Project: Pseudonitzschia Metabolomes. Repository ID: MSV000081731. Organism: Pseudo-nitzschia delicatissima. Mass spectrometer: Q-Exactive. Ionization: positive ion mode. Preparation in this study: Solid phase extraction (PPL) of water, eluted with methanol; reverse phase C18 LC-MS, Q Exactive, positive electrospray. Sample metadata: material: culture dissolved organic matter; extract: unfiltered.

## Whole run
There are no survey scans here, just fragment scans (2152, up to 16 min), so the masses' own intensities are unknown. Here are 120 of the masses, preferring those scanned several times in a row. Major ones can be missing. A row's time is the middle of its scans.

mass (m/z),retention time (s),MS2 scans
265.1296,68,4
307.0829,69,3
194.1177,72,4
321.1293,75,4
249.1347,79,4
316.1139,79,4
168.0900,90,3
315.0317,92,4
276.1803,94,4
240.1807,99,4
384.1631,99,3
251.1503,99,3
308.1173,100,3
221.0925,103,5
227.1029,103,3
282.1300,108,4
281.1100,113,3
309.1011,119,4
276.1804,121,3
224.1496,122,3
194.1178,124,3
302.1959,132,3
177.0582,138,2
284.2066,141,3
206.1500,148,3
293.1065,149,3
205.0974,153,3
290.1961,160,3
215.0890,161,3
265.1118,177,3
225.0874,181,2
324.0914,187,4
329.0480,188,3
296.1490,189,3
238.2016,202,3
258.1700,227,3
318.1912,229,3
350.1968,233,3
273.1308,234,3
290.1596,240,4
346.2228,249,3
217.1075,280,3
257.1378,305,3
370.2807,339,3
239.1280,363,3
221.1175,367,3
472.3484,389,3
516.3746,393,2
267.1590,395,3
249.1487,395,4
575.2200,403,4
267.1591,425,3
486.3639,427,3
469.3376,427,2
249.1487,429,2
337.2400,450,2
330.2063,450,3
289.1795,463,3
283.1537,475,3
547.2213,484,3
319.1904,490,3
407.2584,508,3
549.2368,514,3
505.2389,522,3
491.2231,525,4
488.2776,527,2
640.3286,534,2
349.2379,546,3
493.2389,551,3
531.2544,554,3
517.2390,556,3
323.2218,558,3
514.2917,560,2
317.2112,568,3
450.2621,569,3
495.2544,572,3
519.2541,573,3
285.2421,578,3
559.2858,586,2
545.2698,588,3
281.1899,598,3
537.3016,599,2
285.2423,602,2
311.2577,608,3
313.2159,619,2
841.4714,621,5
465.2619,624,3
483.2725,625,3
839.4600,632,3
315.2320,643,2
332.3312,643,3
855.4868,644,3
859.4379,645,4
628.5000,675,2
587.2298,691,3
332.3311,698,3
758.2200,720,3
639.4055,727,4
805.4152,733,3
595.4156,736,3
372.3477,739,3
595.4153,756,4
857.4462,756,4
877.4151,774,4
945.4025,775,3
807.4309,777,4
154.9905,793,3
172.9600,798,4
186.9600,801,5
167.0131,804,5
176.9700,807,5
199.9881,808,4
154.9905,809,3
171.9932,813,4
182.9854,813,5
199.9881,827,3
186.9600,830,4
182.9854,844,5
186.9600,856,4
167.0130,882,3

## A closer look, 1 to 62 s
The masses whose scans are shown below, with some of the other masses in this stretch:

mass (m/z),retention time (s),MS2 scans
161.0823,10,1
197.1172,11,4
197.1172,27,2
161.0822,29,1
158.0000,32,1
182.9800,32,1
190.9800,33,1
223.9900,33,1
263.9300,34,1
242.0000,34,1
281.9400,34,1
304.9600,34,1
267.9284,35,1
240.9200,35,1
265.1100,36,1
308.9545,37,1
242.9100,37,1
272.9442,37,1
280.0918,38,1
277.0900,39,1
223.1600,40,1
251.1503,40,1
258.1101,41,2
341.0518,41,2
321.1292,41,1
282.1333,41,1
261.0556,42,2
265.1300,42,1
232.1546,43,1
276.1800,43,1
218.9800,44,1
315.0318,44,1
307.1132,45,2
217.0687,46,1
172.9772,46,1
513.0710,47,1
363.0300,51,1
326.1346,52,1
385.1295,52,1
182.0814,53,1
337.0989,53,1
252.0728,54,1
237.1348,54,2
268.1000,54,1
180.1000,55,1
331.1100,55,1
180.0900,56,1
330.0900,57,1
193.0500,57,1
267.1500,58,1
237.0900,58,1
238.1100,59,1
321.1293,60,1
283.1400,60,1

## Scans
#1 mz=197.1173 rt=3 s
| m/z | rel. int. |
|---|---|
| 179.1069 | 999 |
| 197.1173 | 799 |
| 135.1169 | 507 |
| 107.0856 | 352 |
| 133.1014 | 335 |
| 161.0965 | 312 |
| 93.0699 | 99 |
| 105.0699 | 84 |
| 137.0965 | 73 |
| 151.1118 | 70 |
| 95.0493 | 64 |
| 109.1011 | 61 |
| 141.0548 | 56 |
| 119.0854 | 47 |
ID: [M+H]+, C11H16O3, CC1(C)CC(O)CC2(C)OC(=O)C=C12, Loliolide [level 2].
Peak formulas, by exact mass:
- 93.0699: C7H9+ (loss of C4H8O3)
- 95.0493: C6H7O+ (loss of C5H10O2)
- 105.0699: C8H9+ (loss of C3H8O3)
- 107.0856: C8H11+ (loss of C3H6O3)
- 109.1011: C8H13+ (loss of C3H4O3)
- 119.0854: C9H11+ (loss of C2H6O3)
- 133.1014: C10H13+ (loss of CH2O2 + H2O)
- 135.1169: C10H15+ (loss of CH2O3)
- 137.0965: C9H13O+ (loss of C2H4O2)
- 151.1118: C10H15O+ (loss of CH2O2)
- 161.0965: C11H13O+ (loss of 2 H2O)
- 179.1069: C11H15O2+ (loss of H2O)
- 197.1173: C11H17O3+ precursor

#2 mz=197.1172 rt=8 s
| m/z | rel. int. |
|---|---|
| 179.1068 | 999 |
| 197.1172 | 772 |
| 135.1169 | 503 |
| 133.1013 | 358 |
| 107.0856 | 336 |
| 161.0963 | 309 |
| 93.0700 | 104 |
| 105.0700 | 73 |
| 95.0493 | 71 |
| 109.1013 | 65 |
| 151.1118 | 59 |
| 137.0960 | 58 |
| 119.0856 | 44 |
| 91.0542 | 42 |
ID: Putatively Loliolide (C11H16O3, [M+H]+): CC1(C)CC(O)CC2(C)OC(=O)C=C12.
Peak formulas, by exact mass:
- 91.0542: C7H7+ (loss of C4H10O3)
- 93.0700: C7H9+ (loss of C4H8O3)
- 95.0493: C6H7O+ (loss of C5H10O2)
- 105.0700: C8H9+ (loss of C3H8O3)
- 107.0856: C8H11+ (loss of C3H6O3)
- 109.1013: C8H13+ (loss of C3H4O3)
- 119.0856: C9H11+ (loss of C2H6O3)
- 133.1013: C10H13+ (loss of CH2O2 + H2O)
- 135.1169: C10H15+ (loss of CH2O3)
- 137.0960: C9H13O+ (loss of C2H4O2)
- 151.1118: C10H15O+ (loss of CH2O2)
- 161.0963: C11H13O+ (loss of 2 H2O)
- 179.1068: C11H15O2+ (loss of H2O)
- 197.1172: C11H17O3+ precursor

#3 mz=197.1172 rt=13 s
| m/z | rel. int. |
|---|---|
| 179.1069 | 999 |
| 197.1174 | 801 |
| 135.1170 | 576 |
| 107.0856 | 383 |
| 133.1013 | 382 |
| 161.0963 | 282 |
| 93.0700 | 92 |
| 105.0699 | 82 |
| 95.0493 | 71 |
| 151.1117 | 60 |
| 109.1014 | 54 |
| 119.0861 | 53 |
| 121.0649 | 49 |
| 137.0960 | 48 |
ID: C11H16O3, seen as [M+H]+. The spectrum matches Loliolide, CC1(C)CC(O)CC2(C)OC(=O)C=C12 (MSI level 2).
Peak formulas, by exact mass:
- 93.0700: C7H9+ (loss of C4H8O3)
- 95.0493: C6H7O+ (loss of C5H10O2)
- 105.0699: C8H9+ (loss of C3H8O3)
- 107.0856: C8H11+ (loss of C3H6O3)
- 109.1014: C8H13+ (loss of C3H4O3)
- 119.0861: C9H11+ (loss of C2H6O3)
- 121.0649: C8H9O+ (loss of C3H8O2)
- 133.1013: C10H13+ (loss of CH2O2 + H2O)
- 135.1170: C10H15+ (loss of CH2O3)
- 137.0960: C9H13O+ (loss of C2H4O2)
- 151.1117: C10H15O+ (loss of CH2O2)
- 161.0963: C11H13O+ (loss of 2 H2O)
- 179.1069: C11H15O2+ (loss of H2O)
- 197.1174: C11H17O3+ precursor

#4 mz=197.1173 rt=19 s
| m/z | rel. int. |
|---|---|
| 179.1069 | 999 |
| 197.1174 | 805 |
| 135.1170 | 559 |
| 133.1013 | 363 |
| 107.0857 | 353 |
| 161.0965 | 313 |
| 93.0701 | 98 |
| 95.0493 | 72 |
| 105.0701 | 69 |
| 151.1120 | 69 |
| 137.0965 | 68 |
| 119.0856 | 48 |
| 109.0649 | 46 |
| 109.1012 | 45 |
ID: [M+H]+ of Loliolide (C11H16O3); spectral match. CC1(C)CC(O)CC2(C)OC(=O)C=C12. Class: Organoheterocyclic compounds / Benzofurans.
Peak formulas, by exact mass:
- 93.0701: C7H9+ (loss of C4H8O3)
- 95.0493: C6H7O+ (loss of C5H10O2)
- 105.0701: C8H9+ (loss of C3H8O3)
- 107.0857: C8H11+ (loss of C3H6O3)
- 109.0649: C7H9O+ (loss of C4H8O2)
- 109.1012: C8H13+ (loss of C3H4O3)
- 119.0856: C9H11+ (loss of C2H6O3)
- 133.1013: C10H13+ (loss of CH2O2 + H2O)
- 135.1170: C10H15+ (loss of CH2O3)
- 137.0965: C9H13O+ (loss of C2H4O2)
- 151.1120: C10H15O+ (loss of CH2O2)
- 161.0965: C11H13O+ (loss of 2 H2O)
- 179.1069: C11H15O2+ (loss of H2O)
- 197.1174: C11H17O3+ precursor

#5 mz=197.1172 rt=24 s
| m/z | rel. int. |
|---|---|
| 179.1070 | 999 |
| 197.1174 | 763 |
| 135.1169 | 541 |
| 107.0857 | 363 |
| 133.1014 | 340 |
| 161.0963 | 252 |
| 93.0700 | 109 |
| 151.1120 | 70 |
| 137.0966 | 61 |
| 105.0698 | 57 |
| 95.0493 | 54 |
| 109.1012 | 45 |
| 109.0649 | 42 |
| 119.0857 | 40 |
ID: Putatively Loliolide (C11H16O3, [M+H]+): CC1(C)CC(O)CC2(C)OC(=O)C=C12 A positional isomer or stereoisomer could give the same spectrum.
Peak formulas, by exact mass:
- 93.0700: C7H9+ (loss of C4H8O3)
- 95.0493: C6H7O+ (loss of C5H10O2)
- 105.0698: C8H9+ (loss of C3H8O3)
- 107.0857: C8H11+ (loss of C3H6O3)
- 109.0649: C7H9O+ (loss of C4H8O2)
- 109.1012: C8H13+ (loss of C3H4O3)
- 119.0857: C9H11+ (loss of C2H6O3)
- 133.1014: C10H13+ (loss of CH2O2 + H2O)
- 135.1169: C10H15+ (loss of CH2O3)
- 137.0966: C9H13O+ (loss of C2H4O2)
- 151.1120: C10H15O+ (loss of CH2O2)
- 161.0963: C11H13O+ (loss of 2 H2O)
- 179.1070: C11H15O2+ (loss of H2O)
- 197.1174: C11H17O3+ precursor

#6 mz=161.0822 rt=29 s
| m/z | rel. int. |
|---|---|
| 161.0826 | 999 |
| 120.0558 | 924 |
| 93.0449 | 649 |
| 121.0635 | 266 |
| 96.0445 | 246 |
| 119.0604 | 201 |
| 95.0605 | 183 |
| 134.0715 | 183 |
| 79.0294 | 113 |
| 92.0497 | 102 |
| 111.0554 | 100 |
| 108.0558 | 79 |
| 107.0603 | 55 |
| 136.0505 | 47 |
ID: Composition C8H9N4+; not identified further. (p = 0.97).
Peak formulas, by exact mass:
- 79.0294: C4H3N2+ (loss of C4H6N2)
- 92.0497: C6H6N+ (loss of C2H3N3)
- 93.0449: C5H5N2+ (loss of C3H4N2)
- 95.0605: C5H7N2+ (loss of C3H2N2)
- 107.0603: C6H7N2+ (loss of C2H2N2)
- 108.0558: C5H6N3+ (loss of C3H3N)
- 119.0604: C7H7N2+ (loss of CH2N2)
- 120.0558: C6H6N3+ (loss of C2H3N)
- 121.0635: C6H7N3+•
- 134.0715: C7H8N3+ (loss of HCN)
- 161.0826: C8H9N4+ precursor

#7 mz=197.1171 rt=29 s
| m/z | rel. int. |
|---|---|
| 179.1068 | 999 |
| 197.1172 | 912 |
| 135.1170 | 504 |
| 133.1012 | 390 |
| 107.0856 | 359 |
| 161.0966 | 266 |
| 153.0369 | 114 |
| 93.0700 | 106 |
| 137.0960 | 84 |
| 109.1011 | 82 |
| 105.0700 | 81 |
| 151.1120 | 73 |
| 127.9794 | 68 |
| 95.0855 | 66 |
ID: C11H16O3, seen as [M+H]+. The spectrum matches Loliolide, CC1(C)CC(O)CC2(C)OC(=O)C=C12 (MSI level 2).
Peak formulas, by exact mass:
- 93.0700: C7H9+ (loss of C4H8O3)
- 95.0855: C7H11+ (loss of C4H6O3)
- 105.0700: C8H9+ (loss of C3H8O3)
- 107.0856: C8H11+ (loss of C3H6O3)
- 109.1011: C8H13+ (loss of C3H4O3)
- 133.1012: C10H13+ (loss of CH2O2 + H2O)
- 135.1170: C10H15+ (loss of CH2O3)
- 137.0960: C9H13O+ (loss of C2H4O2)
- 151.1120: C10H15O+ (loss of CH2O2)
- 161.0966: C11H13O+ (loss of 2 H2O)
- 179.1068: C11H15O2+ (loss of H2O)
- 197.1172: C11H17O3+ precursor

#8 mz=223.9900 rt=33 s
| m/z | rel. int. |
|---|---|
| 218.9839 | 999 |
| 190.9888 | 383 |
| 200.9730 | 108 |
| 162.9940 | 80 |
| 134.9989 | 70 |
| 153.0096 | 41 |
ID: Reads as metal adduct ion. (p = 0.58)

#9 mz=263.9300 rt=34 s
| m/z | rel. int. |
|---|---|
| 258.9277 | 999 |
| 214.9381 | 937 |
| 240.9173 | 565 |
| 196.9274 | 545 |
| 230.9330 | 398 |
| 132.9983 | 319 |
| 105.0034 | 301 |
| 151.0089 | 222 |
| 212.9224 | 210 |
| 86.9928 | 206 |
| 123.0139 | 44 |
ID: Reads as inorganic or metal-containing ion. (p = 0.80)

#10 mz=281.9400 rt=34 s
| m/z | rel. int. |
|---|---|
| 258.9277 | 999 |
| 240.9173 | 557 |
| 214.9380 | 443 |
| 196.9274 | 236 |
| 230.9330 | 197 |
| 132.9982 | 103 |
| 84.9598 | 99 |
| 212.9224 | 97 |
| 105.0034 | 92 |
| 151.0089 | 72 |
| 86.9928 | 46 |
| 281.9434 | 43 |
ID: Reads as inorganic or metal-containing ion. (p = 0.80)

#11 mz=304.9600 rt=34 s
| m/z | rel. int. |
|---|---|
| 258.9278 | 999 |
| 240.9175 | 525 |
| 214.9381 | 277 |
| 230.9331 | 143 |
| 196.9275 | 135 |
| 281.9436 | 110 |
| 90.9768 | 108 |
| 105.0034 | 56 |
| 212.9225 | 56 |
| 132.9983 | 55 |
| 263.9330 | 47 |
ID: Reads as inorganic or metal-containing ion. (p = 0.80)

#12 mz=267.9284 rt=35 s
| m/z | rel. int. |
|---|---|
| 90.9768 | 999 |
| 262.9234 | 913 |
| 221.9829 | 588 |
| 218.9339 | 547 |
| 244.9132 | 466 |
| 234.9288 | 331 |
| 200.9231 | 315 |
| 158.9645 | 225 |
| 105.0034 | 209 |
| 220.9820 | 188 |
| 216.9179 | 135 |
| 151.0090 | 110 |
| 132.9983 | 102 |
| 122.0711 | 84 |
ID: Reads as inorganic or metal-containing ion. (p = 0.80)

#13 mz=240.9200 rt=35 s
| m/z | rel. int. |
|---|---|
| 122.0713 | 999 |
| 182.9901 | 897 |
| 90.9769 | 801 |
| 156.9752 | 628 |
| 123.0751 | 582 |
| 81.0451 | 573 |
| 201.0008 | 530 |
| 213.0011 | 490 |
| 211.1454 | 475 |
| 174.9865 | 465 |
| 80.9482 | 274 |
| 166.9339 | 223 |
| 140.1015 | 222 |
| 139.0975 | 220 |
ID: Formula: undetermined. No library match.

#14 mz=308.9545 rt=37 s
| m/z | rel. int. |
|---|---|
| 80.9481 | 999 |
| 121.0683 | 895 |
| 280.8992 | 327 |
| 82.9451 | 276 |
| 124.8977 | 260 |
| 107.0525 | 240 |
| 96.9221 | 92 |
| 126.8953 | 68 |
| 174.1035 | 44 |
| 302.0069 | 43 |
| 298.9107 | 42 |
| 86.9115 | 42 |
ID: Reads as inorganic or metal-containing ion. (p = 0.65)

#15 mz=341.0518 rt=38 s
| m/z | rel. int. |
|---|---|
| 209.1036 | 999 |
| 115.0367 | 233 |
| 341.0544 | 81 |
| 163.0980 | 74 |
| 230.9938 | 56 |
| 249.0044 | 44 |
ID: Ion C9H18NaO10S+, likely [M+Na]+ of C9H18O10S; structure open.

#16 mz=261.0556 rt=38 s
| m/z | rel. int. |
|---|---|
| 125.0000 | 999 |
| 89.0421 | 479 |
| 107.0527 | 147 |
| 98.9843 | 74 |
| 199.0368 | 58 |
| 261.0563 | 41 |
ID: Ranked ion formulas (unconfirmed): C7H18O6PS+, score 0.17; C12H14NaO3S+, score 0.12. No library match.

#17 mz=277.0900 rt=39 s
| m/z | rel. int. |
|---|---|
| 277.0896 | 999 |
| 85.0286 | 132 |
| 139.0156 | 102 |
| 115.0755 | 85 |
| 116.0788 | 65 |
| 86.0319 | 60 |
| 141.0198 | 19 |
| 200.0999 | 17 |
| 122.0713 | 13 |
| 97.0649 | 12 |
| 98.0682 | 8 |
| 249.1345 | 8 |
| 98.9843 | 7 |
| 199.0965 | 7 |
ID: Best ion formula, uncertain: C9H18NaO8+. Another ion of the same compound would help confirm this. (p = 0.62).
Peak formulas, by exact mass:
- 85.0286: C4H5O2+
- 97.0649: C6H9O+
- 115.0755: C6H11O2+ (loss of C3H7NaO6)
- 277.0896: C9H18NaO8+ precursor

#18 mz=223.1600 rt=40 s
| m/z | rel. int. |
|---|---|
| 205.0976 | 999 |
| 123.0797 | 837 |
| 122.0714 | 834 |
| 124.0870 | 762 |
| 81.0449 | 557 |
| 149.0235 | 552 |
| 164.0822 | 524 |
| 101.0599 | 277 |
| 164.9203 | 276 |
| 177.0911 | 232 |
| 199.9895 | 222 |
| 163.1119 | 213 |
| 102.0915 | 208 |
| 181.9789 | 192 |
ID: Small ions: 102.0915 C5H12NO+. Formula: undetermined. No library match.

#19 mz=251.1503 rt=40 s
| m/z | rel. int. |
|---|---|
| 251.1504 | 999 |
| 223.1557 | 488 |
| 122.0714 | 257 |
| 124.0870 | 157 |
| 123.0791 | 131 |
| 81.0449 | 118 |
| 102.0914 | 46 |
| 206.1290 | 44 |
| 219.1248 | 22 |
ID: Ion C12H19N4O2+, likely [M+H]+ of C12H18N4O2; structure open. (p = 0.77). Likely class: Diazines.
Structure candidates for C12H18N4O2 [M+H]+, most likely first:
- 0.20 CC(=CCCO)N(C=O)Cc1cnc(C)nc1N
- 0.06 CCC(=O)C(C)N(C=O)Cc1cnc(C)nc1N (in silico)
- 0.74 something else
Peak formulas, by exact mass:
- 81.0449: C4H5N2+ (loss of C8H14N2O2)
- 102.0914: C5H12NO+ (loss of C7H7N3O)
- 122.0714: C6H8N3+ (loss of C6H11NO2)
- 123.0791: C6H9N3+•
- 124.0870: C6H10N3+ (loss of C6H9NO2)
- 206.1290: C11H16N3O+ (loss of CH3NO)
- 219.1248: C11H15N4O+ (loss of CH4O)
- 223.1557: C11H19N4O+ (loss of CO)
- 251.1504: C12H19N4O2+ precursor

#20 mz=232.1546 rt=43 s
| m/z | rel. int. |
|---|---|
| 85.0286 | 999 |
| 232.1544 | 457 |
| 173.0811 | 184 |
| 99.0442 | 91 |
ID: Composition C11H22NO4+; not identified further. (p = 1.00).
Peak formulas, by exact mass:
- 85.0286: C4H5O2+ (loss of C7H17NO2)
- 99.0442: C5H7O2+ (loss of C6H15NO2)
- 173.0811: C8H13O4+ (loss of C3H9N)
- 232.1544: C11H22NO4+ precursor

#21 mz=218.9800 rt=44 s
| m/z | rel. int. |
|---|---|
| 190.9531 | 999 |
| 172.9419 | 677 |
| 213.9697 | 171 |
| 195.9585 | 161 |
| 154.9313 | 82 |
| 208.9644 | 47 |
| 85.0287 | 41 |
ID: Reads as inorganic or metal-containing ion. (p = 0.80)

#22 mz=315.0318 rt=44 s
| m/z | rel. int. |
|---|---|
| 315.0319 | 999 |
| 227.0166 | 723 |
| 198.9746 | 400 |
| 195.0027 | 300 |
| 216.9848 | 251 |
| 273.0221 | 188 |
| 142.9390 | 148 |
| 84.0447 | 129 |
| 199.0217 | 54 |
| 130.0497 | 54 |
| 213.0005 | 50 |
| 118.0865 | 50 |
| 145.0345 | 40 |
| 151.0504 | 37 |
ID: Neutral losses: C2H2O to 273.0221. Small ions: 84.0447 C4H6NO+. Possible markers: 84.0447 (glutamate or glutamine fragment). Formula: undetermined. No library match.

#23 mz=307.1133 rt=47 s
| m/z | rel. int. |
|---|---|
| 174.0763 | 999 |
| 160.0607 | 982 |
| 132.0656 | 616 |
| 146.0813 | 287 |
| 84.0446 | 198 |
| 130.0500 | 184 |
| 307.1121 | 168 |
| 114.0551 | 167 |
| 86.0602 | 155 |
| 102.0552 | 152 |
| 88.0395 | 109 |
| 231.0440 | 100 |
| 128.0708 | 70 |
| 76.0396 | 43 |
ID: Ion C11H19N2O8+, likely [M+H]+ of C11H18N2O8; structure open. (p = 0.98). Likely class: Carboxylic acids and derivatives.
Structure candidates for C11H18N2O8 [M+H]+, most likely first:
- 0.14 CC(C(=O)O)N(CCN(CC(=O)O)CC(=O)O)CC(=O)O
- 0.04 COC(=O)CN(CCN(CC(=O)O)CC(=O)O)CC(=O)O (in silico)
- 0.03 CC(CN(CC(=O)O)CC(=O)O)N(CC(=O)O)CC(=O)O
- 0.79 something else
Peak formulas, by exact mass:
- 76.0396: C2H6NO2+
- 84.0446: C4H6NO+
- 86.0602: C4H8NO+
- 88.0395: C3H6NO2+
- 102.0552: C4H8NO2+
- 114.0551: C5H8NO2+ (loss of C6H11NO6)
- 128.0708: C6H10NO2+ (loss of C5H9NO6)
- 130.0500: C5H8NO3+ (loss of C6H11NO5)
- 132.0656: C5H10NO3+ (loss of C6H9NO5)
- 146.0813: C6H12NO3+ (loss of C5H7NO5)
- 160.0607: C6H10NO4+ (loss of C5H9NO4)
- 174.0763: C7H12NO4+ (loss of C4H7NO4)
- 307.1121: C11H19N2O8+ precursor

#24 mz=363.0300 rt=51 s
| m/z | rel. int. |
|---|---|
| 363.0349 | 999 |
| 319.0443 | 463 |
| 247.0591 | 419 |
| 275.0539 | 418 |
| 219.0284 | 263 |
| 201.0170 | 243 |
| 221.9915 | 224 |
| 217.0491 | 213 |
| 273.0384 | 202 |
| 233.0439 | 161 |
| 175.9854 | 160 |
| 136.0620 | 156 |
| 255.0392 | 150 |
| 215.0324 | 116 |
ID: Small ions: 136.0620 C5H6N5+. Possible markers: 136.0620 (protonated adenine). Formula: undetermined. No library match.

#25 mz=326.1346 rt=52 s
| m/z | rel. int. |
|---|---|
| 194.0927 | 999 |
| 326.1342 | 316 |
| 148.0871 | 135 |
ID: Best ion formula, uncertain: C14H20N3O6+. (p = 0.83).
Peak formulas, by exact mass:
- 148.0871: C8H10N3+ (loss of C6H10O6)
- 194.0927: C9H12N3O2+ (loss of C5H8O4)
- 326.1342: C14H20N3O6+ precursor

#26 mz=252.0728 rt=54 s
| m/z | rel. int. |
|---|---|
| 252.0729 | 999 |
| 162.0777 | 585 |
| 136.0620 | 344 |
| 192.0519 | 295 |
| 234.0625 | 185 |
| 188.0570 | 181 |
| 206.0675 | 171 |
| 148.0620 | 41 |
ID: [M+H]+ of C9H9N5O4, probably 2-(9H-purin-6-ylamino)butanedioic acid, O=C(O)CC(Nc1ncnc2[nH]cnc12)C(=O)O. (p = 0.71).
Structure candidates for C9H9N5O4 [M+H]+, most likely first:
- 0.71 2-(9H-purin-6-ylamino)butanedioic acid, O=C(O)CC(Nc1ncnc2[nH]cnc12)C(=O)O
- 0.29 something else
Peak formulas, by exact mass:
- 136.0620: C5H6N5+ protonated adenine
- 148.0620: C6H6N5+ (loss of C3H4O4)
- 162.0777: C7H8N5+ (loss of C2H2O4)
- 188.0570: C8H6N5O+ (loss of CH2O2 + H2O)
- 192.0519: C7H6N5O2+ (piece *C(Nc1ncnc2[nH]cnc12)C(=O)O)
- 206.0675: C8H8N5O2+ (loss of CH2O2)
- 234.0625: C9H8N5O3+ (loss of H2O)
- 252.0729: C9H10N5O4+ precursor

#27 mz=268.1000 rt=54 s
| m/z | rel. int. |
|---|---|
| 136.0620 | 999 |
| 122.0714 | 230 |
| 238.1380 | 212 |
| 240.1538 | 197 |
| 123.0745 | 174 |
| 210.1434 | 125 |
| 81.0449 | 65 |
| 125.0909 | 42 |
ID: Small ions: 81.0449 C4H5N2+. Formula: undetermined. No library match.

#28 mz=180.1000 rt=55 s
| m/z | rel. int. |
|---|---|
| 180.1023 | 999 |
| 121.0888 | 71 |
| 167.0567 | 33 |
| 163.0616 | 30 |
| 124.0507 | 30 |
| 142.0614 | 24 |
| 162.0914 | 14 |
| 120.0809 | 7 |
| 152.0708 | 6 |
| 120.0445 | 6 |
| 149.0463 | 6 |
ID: Ion C10H14NO2+, likely [M+H]+ of C10H13NO2; structure open.

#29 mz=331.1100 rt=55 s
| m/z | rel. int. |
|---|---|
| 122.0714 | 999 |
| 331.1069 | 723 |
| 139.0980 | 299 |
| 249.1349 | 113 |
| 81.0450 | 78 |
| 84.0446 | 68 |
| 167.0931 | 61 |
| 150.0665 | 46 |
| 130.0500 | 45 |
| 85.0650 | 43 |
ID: Small ions: 122.0714 C6H8N3+, 84.0446 C4H6NO+, 81.0450 C4H5N2+. Formula: undetermined. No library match.

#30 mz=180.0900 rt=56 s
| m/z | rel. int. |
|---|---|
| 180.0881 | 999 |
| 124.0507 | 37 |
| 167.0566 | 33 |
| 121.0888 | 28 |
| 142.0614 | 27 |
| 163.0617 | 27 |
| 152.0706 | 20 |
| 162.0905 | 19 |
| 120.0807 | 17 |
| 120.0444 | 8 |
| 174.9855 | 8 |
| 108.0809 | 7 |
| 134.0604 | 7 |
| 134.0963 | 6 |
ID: Ion C7H10N5O+, likely [M+H]+ of C7H9N5O; structure open.

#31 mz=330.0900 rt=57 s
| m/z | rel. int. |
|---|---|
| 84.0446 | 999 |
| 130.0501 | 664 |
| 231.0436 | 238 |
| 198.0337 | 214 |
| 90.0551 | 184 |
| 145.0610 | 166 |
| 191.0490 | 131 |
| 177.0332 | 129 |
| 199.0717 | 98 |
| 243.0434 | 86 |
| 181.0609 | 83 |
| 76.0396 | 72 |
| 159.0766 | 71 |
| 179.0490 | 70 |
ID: Small ions: 159.0766 C6H11N2O3+, 145.0610 C5H9N2O3+, 130.0501 C5H8NO3+, 90.0551 C3H8NO2+, 84.0446 C4H6NO+, 76.0396 C2H6NO2+. Possible markers: 84.0446 (glutamate or glutamine fragment). Formula: undetermined. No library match.

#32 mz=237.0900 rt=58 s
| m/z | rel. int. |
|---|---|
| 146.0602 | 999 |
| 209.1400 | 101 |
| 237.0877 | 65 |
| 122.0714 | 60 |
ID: Best ion formula, uncertain: C11H13N2O4+. (p = 0.82).
Structure candidates for C11H12N2O4 [M+H]+, most likely first:
- 0.14 Formylkynurenine, NC(CC(=O)c1ccccc1NC=O)C(=O)O
- 0.05 3-(3-hydroxy-2-oxo-2,3-dihydro-1H-indol-3-yl)-alanine, NC(CC1(O)C(=O)Nc2ccccc21)C(=O)O
- 0.03 4-(2-aminophenyl)-2-formamido-4-oxobutanoic acid, Nc1ccccc1C(=O)CC(NC=O)C(=O)O
- 0.78 something else
Peak formulas, by exact mass:
- 146.0602: C9H8NO+ (loss of C2H5NO3)
- 237.0877: C11H13N2O4+ precursor

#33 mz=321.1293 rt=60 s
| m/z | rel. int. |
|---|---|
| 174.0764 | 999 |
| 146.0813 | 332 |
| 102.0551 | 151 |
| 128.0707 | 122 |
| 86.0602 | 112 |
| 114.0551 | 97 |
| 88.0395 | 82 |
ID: Ion C12H21N2O8+, likely [M+H]+ of C12H20N2O8; structure open. (p = 0.99). Likely class: Carboxylic acids and derivatives.
Structure candidates for C12H20N2O8 [M+H]+, most likely first:
- 0.15 COC(=O)CN(CCN(CC(=O)O)CC(=O)OC)CC(=O)O
- 0.07 CC(C(=O)O)N(CCN(CC(=O)O)C(C)C(=O)O)CC(=O)O
- 0.04 O=C(O)CCN(CCN(CCC(=O)O)CC(=O)O)CC(=O)O
- 0.74 something else
Peak formulas, by exact mass:
- 86.0602: C4H8NO+
- 88.0395: C3H6NO2+
- 102.0551: C4H8NO2+
- 114.0551: C5H8NO2+
- 128.0707: C6H10NO2+ (loss of C6H11NO6)
- 146.0813: C6H12NO3+ (loss of C6H9NO5)
- 174.0764: C7H12NO4+ (loss of C5H9NO4)

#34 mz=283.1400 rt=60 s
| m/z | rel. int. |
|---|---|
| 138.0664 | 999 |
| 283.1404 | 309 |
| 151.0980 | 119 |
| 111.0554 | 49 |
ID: Best ion formula, uncertain: C12H19N4O4+. (p = 0.71).
Peak formulas, by exact mass:
- 111.0554: C5H7N2O+ (loss of C7H12N2O3)
- 138.0664: C6H8N3O+ (loss of C6H11NO3)
- 151.0980: C7H11N4+ (loss of C5H8O4)
- 283.1404: C12H19N4O4+ precursor

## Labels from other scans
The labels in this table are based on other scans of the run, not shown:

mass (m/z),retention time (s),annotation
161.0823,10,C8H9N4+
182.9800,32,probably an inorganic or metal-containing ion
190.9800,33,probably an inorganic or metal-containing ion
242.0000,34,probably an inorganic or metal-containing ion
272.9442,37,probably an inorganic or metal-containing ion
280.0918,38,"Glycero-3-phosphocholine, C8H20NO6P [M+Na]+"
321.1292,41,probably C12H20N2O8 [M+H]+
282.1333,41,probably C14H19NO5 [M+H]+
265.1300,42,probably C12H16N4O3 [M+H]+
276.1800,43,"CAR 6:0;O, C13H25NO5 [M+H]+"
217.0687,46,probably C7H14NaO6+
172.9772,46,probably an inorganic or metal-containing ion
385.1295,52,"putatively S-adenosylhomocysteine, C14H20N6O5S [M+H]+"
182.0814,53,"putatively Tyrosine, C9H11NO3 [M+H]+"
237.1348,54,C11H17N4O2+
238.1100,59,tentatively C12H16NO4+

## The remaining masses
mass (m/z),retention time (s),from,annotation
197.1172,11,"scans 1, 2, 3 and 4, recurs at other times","putatively Loliolide, C11H16O3 [M+H]+ (perhaps background, or a peak's tail)"
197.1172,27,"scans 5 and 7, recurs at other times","putatively Loliolide, C11H16O3 [M+H]+ (perhaps background, or a peak's tail)"
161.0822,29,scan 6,C8H9N4+
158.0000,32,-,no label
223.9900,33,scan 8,probably a metal adduct ion
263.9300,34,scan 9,probably an inorganic or metal-containing ion
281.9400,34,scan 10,probably an inorganic or metal-containing ion
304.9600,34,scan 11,probably an inorganic or metal-containing ion
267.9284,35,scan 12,probably an inorganic or metal-containing ion
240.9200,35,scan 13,no label
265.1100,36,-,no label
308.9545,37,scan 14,probably an inorganic or metal-containing ion
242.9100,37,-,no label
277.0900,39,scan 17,tentatively C9H18NaO8+
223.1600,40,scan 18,no label
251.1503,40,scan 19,probably C12H18N4O2 [M+H]+
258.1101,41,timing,probably [M+H]+ of the molecule that gives 280.0918 (Glycero-3-phosphocholine)
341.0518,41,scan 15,probably C9H18O10S [M+Na]+
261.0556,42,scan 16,no label
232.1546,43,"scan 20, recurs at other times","C11H22NO4+ (perhaps background, or a peak's tail)"
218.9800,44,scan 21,probably an inorganic or metal-containing ion
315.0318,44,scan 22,no label
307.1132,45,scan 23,probably C11H18N2O8 [M+H]+
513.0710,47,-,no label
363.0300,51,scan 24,no label
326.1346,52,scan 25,tentatively C14H20N3O6+
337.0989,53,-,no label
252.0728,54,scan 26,"likely 2-(9H-purin-6-ylamino)butanedioic acid, C9H9N5O4 [M+H]+"
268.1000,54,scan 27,no label
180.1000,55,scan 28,probably C10H13NO2 [M+H]+
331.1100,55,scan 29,no label
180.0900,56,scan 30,probably C7H9N5O [M+H]+
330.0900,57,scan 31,no label
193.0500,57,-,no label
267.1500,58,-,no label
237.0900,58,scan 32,tentatively C11H13N2O4+
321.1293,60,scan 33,probably C12H20N2O8 [M+H]+
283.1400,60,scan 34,tentatively C12H19N4O4+

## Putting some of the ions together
- At 38 s, 2 masses probably come from one molecule, Glycero-3-phosphocholine (C8H20NO6P): 280.0918 [M+Na]+ and 258.1101 [M+H]+.